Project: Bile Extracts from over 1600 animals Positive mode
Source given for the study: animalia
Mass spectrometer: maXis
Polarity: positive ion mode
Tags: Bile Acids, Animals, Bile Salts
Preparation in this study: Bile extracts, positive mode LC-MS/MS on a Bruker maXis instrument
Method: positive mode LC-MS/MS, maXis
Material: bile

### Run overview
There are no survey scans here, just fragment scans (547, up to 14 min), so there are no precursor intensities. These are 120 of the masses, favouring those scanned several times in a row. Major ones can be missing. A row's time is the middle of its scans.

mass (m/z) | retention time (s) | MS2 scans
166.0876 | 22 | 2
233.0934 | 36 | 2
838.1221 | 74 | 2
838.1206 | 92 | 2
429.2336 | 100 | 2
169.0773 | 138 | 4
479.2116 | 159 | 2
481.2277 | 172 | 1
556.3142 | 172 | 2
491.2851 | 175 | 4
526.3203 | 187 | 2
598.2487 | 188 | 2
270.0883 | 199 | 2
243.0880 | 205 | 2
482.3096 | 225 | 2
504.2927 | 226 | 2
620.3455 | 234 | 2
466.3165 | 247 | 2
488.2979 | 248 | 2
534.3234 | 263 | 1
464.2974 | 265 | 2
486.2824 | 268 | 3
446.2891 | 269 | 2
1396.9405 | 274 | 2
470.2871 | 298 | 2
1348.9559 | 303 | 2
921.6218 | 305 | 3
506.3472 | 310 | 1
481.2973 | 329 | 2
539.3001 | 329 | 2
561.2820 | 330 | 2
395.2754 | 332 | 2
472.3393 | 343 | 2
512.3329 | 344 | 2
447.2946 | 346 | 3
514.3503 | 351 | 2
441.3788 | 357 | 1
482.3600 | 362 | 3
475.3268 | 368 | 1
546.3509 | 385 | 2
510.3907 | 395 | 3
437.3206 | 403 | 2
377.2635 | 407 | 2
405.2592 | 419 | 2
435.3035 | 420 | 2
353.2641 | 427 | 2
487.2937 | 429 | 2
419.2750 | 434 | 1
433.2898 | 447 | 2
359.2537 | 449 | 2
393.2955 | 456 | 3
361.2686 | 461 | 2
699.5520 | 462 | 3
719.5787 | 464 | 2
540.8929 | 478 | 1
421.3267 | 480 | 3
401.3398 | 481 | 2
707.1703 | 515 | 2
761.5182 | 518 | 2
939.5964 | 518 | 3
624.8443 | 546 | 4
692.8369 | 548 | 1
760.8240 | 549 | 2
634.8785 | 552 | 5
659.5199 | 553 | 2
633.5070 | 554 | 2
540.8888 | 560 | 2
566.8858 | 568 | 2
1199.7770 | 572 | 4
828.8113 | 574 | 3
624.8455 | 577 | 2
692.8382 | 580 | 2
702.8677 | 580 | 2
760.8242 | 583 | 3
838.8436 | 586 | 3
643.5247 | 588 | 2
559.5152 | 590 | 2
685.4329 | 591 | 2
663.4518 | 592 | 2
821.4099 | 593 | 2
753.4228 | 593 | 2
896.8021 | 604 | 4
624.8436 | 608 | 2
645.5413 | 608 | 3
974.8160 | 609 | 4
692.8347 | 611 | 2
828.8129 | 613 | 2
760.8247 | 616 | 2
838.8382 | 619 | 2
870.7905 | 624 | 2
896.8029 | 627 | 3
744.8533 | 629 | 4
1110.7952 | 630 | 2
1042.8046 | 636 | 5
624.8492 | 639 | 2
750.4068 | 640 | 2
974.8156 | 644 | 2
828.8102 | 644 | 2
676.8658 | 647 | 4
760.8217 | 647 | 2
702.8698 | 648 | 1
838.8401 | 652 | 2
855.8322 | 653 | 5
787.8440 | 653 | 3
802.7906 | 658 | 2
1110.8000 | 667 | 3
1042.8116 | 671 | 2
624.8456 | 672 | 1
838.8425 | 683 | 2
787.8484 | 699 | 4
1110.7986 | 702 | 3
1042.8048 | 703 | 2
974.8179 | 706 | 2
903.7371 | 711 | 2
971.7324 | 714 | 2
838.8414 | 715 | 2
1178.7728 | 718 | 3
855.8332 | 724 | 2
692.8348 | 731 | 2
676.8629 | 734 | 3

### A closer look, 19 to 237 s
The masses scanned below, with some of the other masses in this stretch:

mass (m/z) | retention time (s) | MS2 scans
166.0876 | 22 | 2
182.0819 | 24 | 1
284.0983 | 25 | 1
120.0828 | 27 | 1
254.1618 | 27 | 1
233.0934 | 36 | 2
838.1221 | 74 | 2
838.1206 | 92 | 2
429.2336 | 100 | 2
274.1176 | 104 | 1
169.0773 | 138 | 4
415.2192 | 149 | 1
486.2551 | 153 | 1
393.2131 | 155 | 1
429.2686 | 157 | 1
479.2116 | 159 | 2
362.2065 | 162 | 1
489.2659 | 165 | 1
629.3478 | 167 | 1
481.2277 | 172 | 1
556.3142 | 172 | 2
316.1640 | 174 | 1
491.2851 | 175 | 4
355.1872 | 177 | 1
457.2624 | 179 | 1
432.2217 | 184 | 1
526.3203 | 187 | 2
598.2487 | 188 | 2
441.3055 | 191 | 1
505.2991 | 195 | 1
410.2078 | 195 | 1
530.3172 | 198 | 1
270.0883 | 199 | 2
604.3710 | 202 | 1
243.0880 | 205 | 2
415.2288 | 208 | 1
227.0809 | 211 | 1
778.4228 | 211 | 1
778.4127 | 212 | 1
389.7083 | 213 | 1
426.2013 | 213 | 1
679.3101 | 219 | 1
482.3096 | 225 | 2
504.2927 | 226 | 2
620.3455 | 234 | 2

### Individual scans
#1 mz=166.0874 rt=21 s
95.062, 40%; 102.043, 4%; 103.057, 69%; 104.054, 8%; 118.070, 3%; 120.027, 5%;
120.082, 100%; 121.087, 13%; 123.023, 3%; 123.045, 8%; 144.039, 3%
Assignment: Ion formula probably C9H12NO2+. This scan alone may not settle the call. Some main peaks are unassigned, so the spectrum may be mixed.

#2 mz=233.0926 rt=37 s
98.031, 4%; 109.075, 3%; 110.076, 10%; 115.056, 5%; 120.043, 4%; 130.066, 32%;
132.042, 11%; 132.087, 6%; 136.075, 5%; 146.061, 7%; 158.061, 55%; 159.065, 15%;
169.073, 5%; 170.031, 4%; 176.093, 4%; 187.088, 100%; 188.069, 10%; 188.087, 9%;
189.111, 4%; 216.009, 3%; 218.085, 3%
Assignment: Likely formula C12H12N2O3 ([M+H]+, ion C12H13N2O3+).
Peaks: 187.088: C11H11N2O+ (loss of CH2O2); 158.061: C10H8NO+ (loss of C2H5NO2); 146.061: C9H8NO+ (loss of C3H5NO2); 136.075: C8H10NO+ (loss of C4H3NO2); 130.066: C9H8N+ (loss of C3H5NO3); 115.056: C9H7+ (loss of C3H6N2O3)
Chance of each structure for C12H12N2O3 [M+H]+: 2-oxospiro[1H-indole-3,4'-pyrrolidine]-2'-carboxylic acid, O=C(O)C1CC2(CN1)C(=O)Nc1ccccc12 0.46; O=C(O)C1CCC2Nc3ccccc3C(=O)N21 0.23; other 0.31

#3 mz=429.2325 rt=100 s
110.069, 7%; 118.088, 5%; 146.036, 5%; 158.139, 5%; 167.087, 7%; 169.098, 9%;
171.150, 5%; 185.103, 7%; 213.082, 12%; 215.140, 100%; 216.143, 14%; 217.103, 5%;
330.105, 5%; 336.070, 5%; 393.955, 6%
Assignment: Likely formula C19H32N4O7 ([M+H]+, ion C19H33N4O7+). Likely class: Polypeptides. This scan alone may not settle the call.
Peaks: 217.103: C17H13+; 215.140: C10H19N2O3+; 185.103: C7H13N4O2+; 171.150: C9H19N2O+; 169.098: C8H13N2O2+; 167.087: C13H11+; 146.036: C7H4N3O+; 118.088: C5H12NO2+
Chance of each structure for C19H32N4O7 [M+H]+: CC(C)C(N)C(=O)NC(CC(=O)O)C(=O)N1CCCC1C(=O)NC(C(=O)O)C(C)C (in silico) 0.11; other 0.89

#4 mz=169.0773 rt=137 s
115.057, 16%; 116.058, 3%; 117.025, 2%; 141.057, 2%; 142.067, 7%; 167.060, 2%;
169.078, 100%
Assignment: Composition C11H9N2+; not identified further. This scan alone may not settle the call.

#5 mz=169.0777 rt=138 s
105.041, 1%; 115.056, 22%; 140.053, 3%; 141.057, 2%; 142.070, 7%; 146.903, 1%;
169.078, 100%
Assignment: [M+H]+ of C11H8N2; best candidate, uncertain: Norharman, c1ccc2c(c1)[nH]c1cnccc12.
Peaks: 169.078: precursor; 115.056: C9H7+ (loss of C2H2N2)
Chance of each structure for C11H8N2 [M+H]+: Norharman, c1ccc2c(c1)[nH]c1cnccc12 0.52; 5-Carboline, c1ccc2c(c1)[nH]c1ccncc12 0.04; other 0.44

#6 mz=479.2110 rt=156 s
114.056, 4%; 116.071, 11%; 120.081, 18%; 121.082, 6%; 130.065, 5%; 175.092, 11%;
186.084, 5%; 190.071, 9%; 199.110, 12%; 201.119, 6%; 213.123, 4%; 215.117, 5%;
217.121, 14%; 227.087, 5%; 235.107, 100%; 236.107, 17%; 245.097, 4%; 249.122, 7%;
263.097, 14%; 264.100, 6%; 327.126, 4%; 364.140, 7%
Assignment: Likely formula C22H30N4O8 ([M+H]+, ion C22H31N4O8+). Likely class: Polypeptides. This scan alone may not settle the call.
Peaks: 364.140: C18H22NO7+ (loss of C4H9N3O); 327.126: C19H19O5+ (loss of C3H12N4O3); 249.122: C8H17N4O5+; 217.121: C9H17N2O4+; 213.123: C10H17N2O3+; 199.110: C9H15N2O3+; 130.065: C9H8N+; 120.081: C8H10N+; 116.071: C5H10NO2+; 114.056: C5H8NO2+
Chance of each structure for C22H30N4O8 [M+H]+: CC(O)C(NC(=O)C(Cc1ccccc1)NC(=O)C(N)CC(=O)O)C(=O)N1CCCC1C(=O)O (in silico) 0.17; other 0.83

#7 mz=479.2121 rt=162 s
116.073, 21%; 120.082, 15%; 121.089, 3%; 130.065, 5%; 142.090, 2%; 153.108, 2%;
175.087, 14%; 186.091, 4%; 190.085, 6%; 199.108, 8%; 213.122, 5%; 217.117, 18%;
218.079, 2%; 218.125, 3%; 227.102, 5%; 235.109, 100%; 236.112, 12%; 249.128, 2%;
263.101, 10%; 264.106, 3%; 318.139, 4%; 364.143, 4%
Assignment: Likely formula C22H30N4O8 ([M+H]+, ion C22H31N4O8+). Likely class: Polypeptides.
Peaks: 263.101: C8H15N4O6+; 235.109: C12H15N2O3+; 227.102: C10H15N2O4+; 213.122: C5H17N4O5+; 199.108: C9H15N2O3+; 175.087: C10H11N2O+; 130.065: C9H8N+; 120.082: C8H10N+
Chance of each structure for C22H30N4O8 [M+H]+: CC(O)C(NC(=O)C(Cc1ccccc1)NC(=O)C(N)CC(=O)O)C(=O)N1CCCC1C(=O)O (in silico) 0.21; other 0.79

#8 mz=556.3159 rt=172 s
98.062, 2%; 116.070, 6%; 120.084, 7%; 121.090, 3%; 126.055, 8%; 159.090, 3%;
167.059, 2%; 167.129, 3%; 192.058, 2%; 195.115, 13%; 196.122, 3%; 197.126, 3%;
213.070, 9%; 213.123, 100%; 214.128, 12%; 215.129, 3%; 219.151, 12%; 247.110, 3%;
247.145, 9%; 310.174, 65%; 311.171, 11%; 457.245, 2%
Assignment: Likely formula C29H41N5O6 ([M+H]+, ion C29H42N5O6+).
Peaks: 311.171: C14H23N4O4+; 310.174: C10H24N5O6+; 247.145: C14H19N2O2+; 219.151: C13H19N2O+; 213.123: C10H17N2O3+; 213.070: C17H9+; 195.115: C10H15N2O2+; 126.055: C6H8NO2+; 116.070: C5H10NO2+
Chance of each structure for C29H41N5O6 [M+H]+: CC(C)C(NC(=O)C(N)Cc1ccccc1)C(=O)N1CCCC1C(=O)N1CCCC1C(=O)N1CCCC1C(=O)O (in silico) 0.10; CC(C)C(N)C(=O)NC(Cc1ccccc1)C(=O)N1CCCC1C(=O)N1CCCC1C(=O)N1CCCC1C(=O)O (in silico) 0.04; other 0.86

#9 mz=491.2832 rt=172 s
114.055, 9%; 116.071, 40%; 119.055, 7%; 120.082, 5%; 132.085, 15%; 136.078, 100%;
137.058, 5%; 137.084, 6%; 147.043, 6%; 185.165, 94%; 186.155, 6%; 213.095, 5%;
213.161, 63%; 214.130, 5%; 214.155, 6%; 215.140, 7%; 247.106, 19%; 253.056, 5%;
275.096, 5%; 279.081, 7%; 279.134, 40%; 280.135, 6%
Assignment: Likely formula C25H38N4O6 ([M+H]+, ion C25H39N4O6+). Likely class: Polypeptides. This scan alone may not settle the call.
Peaks: 279.134: C14H19N2O4+; 253.056: C9H9N4O5+; 215.140: C10H19N2O3+; 214.155: C10H20N3O2+; 213.161: C11H21N2O2+; 185.165: C10H21N2O+; 137.084: C6H9N4+; 136.078: C8H10NO+; 120.082: C8H10N+; 116.071: C5H10NO2+; 114.055: C5H8NO2+

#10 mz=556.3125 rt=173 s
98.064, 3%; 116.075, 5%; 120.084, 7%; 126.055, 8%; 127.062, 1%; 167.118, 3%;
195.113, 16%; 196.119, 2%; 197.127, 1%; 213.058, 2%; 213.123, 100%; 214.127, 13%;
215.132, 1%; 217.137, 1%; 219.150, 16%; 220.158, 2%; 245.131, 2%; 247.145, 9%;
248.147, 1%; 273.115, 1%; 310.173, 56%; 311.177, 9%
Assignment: Likely formula C29H41N5O6 ([M+H]+, ion C29H42N5O6+). Likely class: Polypeptides.
Peaks: 310.173: C10H24N5O6+; 247.145: C14H19N2O2+; 219.150: C13H19N2O+; 126.055: C6H8NO2+
Chance of each structure for C29H41N5O6 [M+H]+: CC(C)C(NC(=O)C(N)Cc1ccccc1)C(=O)N1CCCC1C(=O)N1CCCC1C(=O)N1CCCC1C(=O)O (in silico) 0.10; CC(C)C(N)C(=O)NC(Cc1ccccc1)C(=O)N1CCCC1C(=O)N1CCCC1C(=O)N1CCCC1C(=O)O (in silico) 0.04; other 0.86

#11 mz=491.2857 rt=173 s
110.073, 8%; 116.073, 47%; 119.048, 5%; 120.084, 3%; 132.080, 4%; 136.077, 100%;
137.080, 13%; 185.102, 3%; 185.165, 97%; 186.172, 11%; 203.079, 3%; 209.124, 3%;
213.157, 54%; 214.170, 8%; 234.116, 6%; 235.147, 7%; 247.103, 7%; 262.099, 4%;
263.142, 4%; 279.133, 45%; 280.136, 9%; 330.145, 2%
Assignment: Likely formula C25H38N4O6 ([M+H]+, ion C25H39N4O6+). Likely class: Polypeptides.
Peaks: 263.142: C14H19N2O3+; 247.103: C8H15N4O5+; 235.147: C13H19N2O2+; 185.165: C10H21N2O+; 136.077: C8H10NO+; 132.080: C9H10N+; 116.073: C5H10NO2+
Chance of each structure for C25H38N4O6 [M+H]+: CC(C)CC(N)C(=O)NC(C(=O)NC(Cc1ccc(O)cc1)C(=O)N1CCCC1C(=O)O)C(C)C (in silico) 0.08; CCC(C)C(N)C(=O)NC(C(=O)NC(Cc1ccc(O)cc1)C(=O)N1CCCC1C(=O)O)C(C)C (in silico) 0.03; other 0.89

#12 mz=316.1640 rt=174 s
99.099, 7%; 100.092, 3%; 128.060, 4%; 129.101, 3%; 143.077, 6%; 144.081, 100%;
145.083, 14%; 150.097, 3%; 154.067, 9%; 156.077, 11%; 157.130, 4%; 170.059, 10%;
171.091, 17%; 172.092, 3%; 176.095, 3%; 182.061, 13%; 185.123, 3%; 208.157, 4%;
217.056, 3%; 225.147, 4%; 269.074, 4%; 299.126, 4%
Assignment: Likely formula C17H21N3O3 ([M+H]+, ion C17H22N3O3+).
Peaks: 182.061: C12H8NO+ (loss of C5H14N2O2); 171.091: C11H11N2+ (loss of C6H11NO3); 156.077: C6H10N3O2+ (loss of C11H12O); 154.067: C11H8N+ (loss of C6H14N2O3); 144.081: C10H10N+ (loss of C7H12N2O3)
Chance of each structure for C17H21N3O3 [M+H]+: CC(C)C(NC(=O)C1Cc2c([nH]c3ccccc23)CN1)C(=O)O (in silico) 0.20; CC(C)C(NC(=O)N1CCc2c([nH]c3ccccc23)C1)C(=O)O 0.04; other 0.76

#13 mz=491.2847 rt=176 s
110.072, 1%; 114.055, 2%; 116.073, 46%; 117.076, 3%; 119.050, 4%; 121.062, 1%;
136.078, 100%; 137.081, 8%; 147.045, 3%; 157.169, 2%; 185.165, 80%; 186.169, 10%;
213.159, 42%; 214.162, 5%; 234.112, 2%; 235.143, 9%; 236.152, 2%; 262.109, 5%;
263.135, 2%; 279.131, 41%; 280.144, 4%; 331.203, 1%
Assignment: Likely formula C25H38N4O6 ([M+H]+, ion C25H39N4O6+). Likely class: Polypeptides.
Peaks: 279.131: C9H19N4O6+; 262.109: C14H16NO4+; 213.159: C11H21N2O2+; 185.165: C10H21N2O+; 136.078: C8H10NO+
Chance of each structure for C25H38N4O6 [M+H]+: CC(C)CC(N)C(=O)NC(C(=O)NC(Cc1ccc(O)cc1)C(=O)N1CCCC1C(=O)O)C(C)C (in silico) 0.08; CCC(C)C(N)C(=O)NC(C(=O)NC(Cc1ccc(O)cc1)C(=O)N1CCCC1C(=O)O)C(C)C (in silico) 0.03; other 0.89

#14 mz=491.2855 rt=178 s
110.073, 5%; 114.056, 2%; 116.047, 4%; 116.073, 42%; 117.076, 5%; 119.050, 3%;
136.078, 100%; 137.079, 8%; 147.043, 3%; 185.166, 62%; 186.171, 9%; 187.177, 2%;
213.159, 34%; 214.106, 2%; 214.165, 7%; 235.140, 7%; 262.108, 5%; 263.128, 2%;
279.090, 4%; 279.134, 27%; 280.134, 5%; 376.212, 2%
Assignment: Likely formula C25H38N4O6 ([M+H]+, ion C25H39N4O6+). Likely class: Polypeptides.
Peaks: 279.090: C14H15O6+; 262.108: C14H16NO4+; 235.140: C8H19N4O4+; 185.166: C10H21N2O+; 136.078: C8H10NO+; 116.073: C5H10NO2+
Chance of each structure for C25H38N4O6 [M+H]+: CC(C)CC(N)C(=O)NC(C(=O)NC(Cc1ccc(O)cc1)C(=O)N1CCCC1C(=O)O)C(C)C (in silico) 0.08; CCC(C)C(N)C(=O)NC(C(=O)NC(Cc1ccc(O)cc1)C(=O)N1CCCC1C(=O)O)C(C)C (in silico) 0.03; other 0.89

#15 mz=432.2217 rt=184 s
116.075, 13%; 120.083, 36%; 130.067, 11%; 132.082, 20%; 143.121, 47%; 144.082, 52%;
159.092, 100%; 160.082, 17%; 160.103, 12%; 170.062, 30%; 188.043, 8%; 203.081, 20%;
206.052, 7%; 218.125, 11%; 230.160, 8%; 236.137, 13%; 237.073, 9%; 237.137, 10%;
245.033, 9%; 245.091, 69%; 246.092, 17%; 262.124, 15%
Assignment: By mass alone: 144.082 C10H10N+, 132.082 C9H10N+.

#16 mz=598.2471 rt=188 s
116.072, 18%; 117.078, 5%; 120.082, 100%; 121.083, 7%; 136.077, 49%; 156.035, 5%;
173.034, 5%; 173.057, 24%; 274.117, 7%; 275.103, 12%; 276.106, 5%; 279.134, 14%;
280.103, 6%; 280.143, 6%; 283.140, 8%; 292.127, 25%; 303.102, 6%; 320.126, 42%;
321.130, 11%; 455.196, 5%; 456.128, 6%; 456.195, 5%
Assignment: By mass alone: 120.082 C8H10N+, 116.072 C5H10NO2+.

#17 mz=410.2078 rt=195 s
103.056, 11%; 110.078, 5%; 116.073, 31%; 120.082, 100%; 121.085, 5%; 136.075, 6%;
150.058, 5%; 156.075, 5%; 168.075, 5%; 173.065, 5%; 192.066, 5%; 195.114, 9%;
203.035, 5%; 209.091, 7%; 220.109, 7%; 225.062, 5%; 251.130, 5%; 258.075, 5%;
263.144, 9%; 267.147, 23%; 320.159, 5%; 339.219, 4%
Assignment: Ion formula probably C23H28N3O4+.
Peaks: 320.159: C16H22N3O4+ (loss of C7H6); 263.144: C19H19O+ (loss of C4H9N3O3); 258.075: C14H12NO4+ (loss of C9H16N2); 251.130: C14H19O4+ (loss of C9H9N3); 220.109: C11H14N3O2+ (loss of C12H14O2); 203.035: C11H7O4+; 195.114: C10H15N2O2+; 192.066: C10H10NO3+; 136.075: C8H10NO+; 120.082: C8H10N+; 103.056: C8H7+
Chance of each structure for C23H27N3O4 [M+H]+: Phe-Phe-Pro, NC(Cc1ccccc1)C(=O)NC(Cc1ccccc1)C(=O)N1CCCC1C(=O)O 0.23; other 0.77

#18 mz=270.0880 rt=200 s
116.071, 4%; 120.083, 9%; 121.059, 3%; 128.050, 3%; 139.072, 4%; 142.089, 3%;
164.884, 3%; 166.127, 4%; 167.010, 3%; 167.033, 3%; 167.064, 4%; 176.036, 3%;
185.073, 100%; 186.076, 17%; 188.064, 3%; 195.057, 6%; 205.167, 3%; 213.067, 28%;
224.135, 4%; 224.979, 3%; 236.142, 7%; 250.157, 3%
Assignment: Ranked ion formulas (unconfirmed): C12H17NO4P+, score 0.50. The first would be C12H16NO4P as [M+H]+. Under C12H17NO4P+: fragment formulas: 213.067 C10H14O3P+, 120.083 C8H10N+.

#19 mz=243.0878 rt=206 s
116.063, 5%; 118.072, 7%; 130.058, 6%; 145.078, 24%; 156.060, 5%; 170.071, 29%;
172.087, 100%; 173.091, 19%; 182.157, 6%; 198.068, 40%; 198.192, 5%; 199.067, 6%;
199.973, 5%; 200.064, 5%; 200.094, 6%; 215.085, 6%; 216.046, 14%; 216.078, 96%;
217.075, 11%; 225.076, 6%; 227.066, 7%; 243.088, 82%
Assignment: [M+H]+ of C12H10N4O2. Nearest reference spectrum lumichrome, c1c(C)c(C)cc2nc3c(=O)[nH]c(=O)[nH]c3nc12; the fit is partial, so an isomer is as likely.
Peaks: 243.088: precursor; 217.075: C10H9N4O2+ (loss of C2H2); 216.078: C11H10N3O2+ (loss of HCN); 198.068: C11H8N3O+ (loss of CH3NO); 172.087: C10H10N3+ (loss of C2HNO2); 170.071: C10H8N3+ (loss of C2H3NO2); 145.078: C9H9N2+ (loss of C3H2N2O2)

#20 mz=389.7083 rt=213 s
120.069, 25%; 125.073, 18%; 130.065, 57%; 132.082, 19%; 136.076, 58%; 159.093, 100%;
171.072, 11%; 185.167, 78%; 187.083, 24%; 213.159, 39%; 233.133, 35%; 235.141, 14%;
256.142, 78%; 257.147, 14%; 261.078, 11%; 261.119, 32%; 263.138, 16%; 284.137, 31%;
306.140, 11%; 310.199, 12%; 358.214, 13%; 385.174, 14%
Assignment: By mass alone: 132.082 C9H10N+, 125.073 C6H9N2O+.

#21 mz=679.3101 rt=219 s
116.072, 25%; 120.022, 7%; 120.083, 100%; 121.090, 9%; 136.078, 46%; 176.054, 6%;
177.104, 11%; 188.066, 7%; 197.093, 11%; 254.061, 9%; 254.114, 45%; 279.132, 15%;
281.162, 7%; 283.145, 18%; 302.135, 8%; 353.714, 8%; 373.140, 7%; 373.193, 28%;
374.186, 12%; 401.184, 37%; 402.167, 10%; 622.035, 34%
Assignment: By mass alone: 116.072 C5H10NO2+.

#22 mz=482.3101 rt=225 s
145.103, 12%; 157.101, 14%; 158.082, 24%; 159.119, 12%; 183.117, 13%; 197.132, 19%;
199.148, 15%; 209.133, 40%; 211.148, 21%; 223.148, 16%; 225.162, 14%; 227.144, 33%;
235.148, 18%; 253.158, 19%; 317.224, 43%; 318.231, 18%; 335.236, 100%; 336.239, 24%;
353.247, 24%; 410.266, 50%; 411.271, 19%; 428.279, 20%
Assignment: Likely formula C26H43NO7 ([M+H]+, ion C26H44NO7+). Likely class: Steroids and steroid derivatives.
Peaks: 353.247: C24H33O2+; 335.236: C24H31O+; 318.231: C16H32NO5+ (loss of C10H12O2); 253.158: C18H21O+; 235.148: C18H19+; 227.144: C16H19O+; 223.148: C17H19+; 211.148: C16H19+; 209.133: C16H17+; 199.148: C15H19+; 197.132: C15H17+; 183.117: C14H15+; 159.119: C12H15+; 158.082: C7H12NO3+; 157.101: C12H13+; 145.103: C11H13+
Chance of each structure for C26H43NO7 [M+H]+: CC(CCC(=O)NCC(=O)O)C1CCC2C3C(O)CC4C(O)C(O)CCC4(C)C3CC(O)C12C 0.06; CC(CCC(=O)NCC(=O)O)C1CCC2C3C(O)C(O)C4CC(O)CCC4(C)C3CC(O)C12C (in silico) 0.05; CC(CCC(=O)NCC(=O)O)C1CCC2C3C(O)CC4CC(O)CC(O)C4(C)C3CC(O)C12C (in silico) 0.03; other 0.86

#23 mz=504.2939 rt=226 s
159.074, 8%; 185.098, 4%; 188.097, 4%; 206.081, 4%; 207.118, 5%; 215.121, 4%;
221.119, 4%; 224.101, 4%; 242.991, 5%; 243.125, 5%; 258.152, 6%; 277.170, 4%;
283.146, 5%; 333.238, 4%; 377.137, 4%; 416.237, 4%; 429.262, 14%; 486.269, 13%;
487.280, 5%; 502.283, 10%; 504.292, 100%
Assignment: Comes out with scan 22, and the two masses fit one molecule, C26H43NO7, as [M+H]+ there and [M+Na]+ here. So this ion is probably C26H43NNaO7+.
Peaks: 504.292: precursor; 429.262: C24H38NaO5+ (loss of C2H5NO2); 258.152: C16H20NO2+; 243.125: C12H19O5+; 221.119: C13H17O3+; 207.118: C16H15+; 185.098: C13H13O+

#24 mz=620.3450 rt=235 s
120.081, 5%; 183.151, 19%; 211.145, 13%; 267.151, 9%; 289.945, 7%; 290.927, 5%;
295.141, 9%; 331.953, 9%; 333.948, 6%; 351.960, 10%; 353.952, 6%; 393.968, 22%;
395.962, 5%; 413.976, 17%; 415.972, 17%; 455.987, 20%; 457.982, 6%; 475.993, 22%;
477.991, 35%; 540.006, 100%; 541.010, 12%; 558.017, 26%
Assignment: Ion formula probably C30H53NO10P+. The selected precursor is its M+2 isotope peak.

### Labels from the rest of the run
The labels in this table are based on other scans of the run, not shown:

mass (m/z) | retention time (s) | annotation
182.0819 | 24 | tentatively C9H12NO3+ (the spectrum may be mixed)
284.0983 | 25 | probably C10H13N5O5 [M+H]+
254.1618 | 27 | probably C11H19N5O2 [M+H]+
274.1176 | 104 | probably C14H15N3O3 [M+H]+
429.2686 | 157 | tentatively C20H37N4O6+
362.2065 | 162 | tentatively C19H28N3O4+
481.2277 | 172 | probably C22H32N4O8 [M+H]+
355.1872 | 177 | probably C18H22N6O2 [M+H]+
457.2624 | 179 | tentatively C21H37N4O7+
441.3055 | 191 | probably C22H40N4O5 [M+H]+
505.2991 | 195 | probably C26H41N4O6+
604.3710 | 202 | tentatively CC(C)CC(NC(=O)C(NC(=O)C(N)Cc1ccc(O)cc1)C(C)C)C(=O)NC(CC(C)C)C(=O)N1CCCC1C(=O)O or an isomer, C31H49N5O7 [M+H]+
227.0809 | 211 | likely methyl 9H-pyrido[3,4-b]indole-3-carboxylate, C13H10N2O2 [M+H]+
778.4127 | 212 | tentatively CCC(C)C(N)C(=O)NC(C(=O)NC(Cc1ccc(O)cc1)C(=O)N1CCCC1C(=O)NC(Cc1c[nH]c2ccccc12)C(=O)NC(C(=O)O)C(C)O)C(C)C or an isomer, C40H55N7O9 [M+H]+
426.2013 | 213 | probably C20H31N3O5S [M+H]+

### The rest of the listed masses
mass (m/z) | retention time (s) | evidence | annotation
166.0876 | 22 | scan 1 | tentatively C9H12NO2+ (the spectrum may be mixed)
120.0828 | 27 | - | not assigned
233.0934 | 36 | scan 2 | probably C12H12N2O3 [M+H]+
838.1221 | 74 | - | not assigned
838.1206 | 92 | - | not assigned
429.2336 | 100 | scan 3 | probably C19H32N4O7 [M+H]+
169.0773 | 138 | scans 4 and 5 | tentatively Norharman, C11H8N2 [M+H]+
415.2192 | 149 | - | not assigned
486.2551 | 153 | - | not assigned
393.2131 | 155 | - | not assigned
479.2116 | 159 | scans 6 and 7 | probably C22H30N4O8 [M+H]+
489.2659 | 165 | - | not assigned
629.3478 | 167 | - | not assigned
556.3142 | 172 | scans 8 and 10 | probably C29H41N5O6 [M+H]+
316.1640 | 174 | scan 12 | probably C17H21N3O3 [M+H]+
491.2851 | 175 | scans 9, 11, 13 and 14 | probably C25H38N4O6 [M+H]+
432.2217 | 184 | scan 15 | not assigned
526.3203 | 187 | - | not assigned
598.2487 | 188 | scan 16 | not assigned
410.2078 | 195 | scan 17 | tentatively C23H28N3O4+
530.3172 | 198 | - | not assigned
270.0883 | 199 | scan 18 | not assigned
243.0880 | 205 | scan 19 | tentatively lumichrome or an isomer, C12H10N4O2 [M+H]+
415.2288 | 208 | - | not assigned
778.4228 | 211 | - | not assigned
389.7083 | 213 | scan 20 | not assigned
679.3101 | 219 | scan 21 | not assigned
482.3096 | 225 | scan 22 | probably C26H43NO7 [M+H]+
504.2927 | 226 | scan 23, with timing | probably [M+Na]+ of the molecule that gives 482.3096 (C26H43NO7)
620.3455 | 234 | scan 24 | perhaps an isotope peak of C30H53NO10P+

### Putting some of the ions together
- At 225 s, 2 masses probably come from one molecule, C26H43NO7: 482.3096 [M+H]+ and 504.2927 [M+Na]+.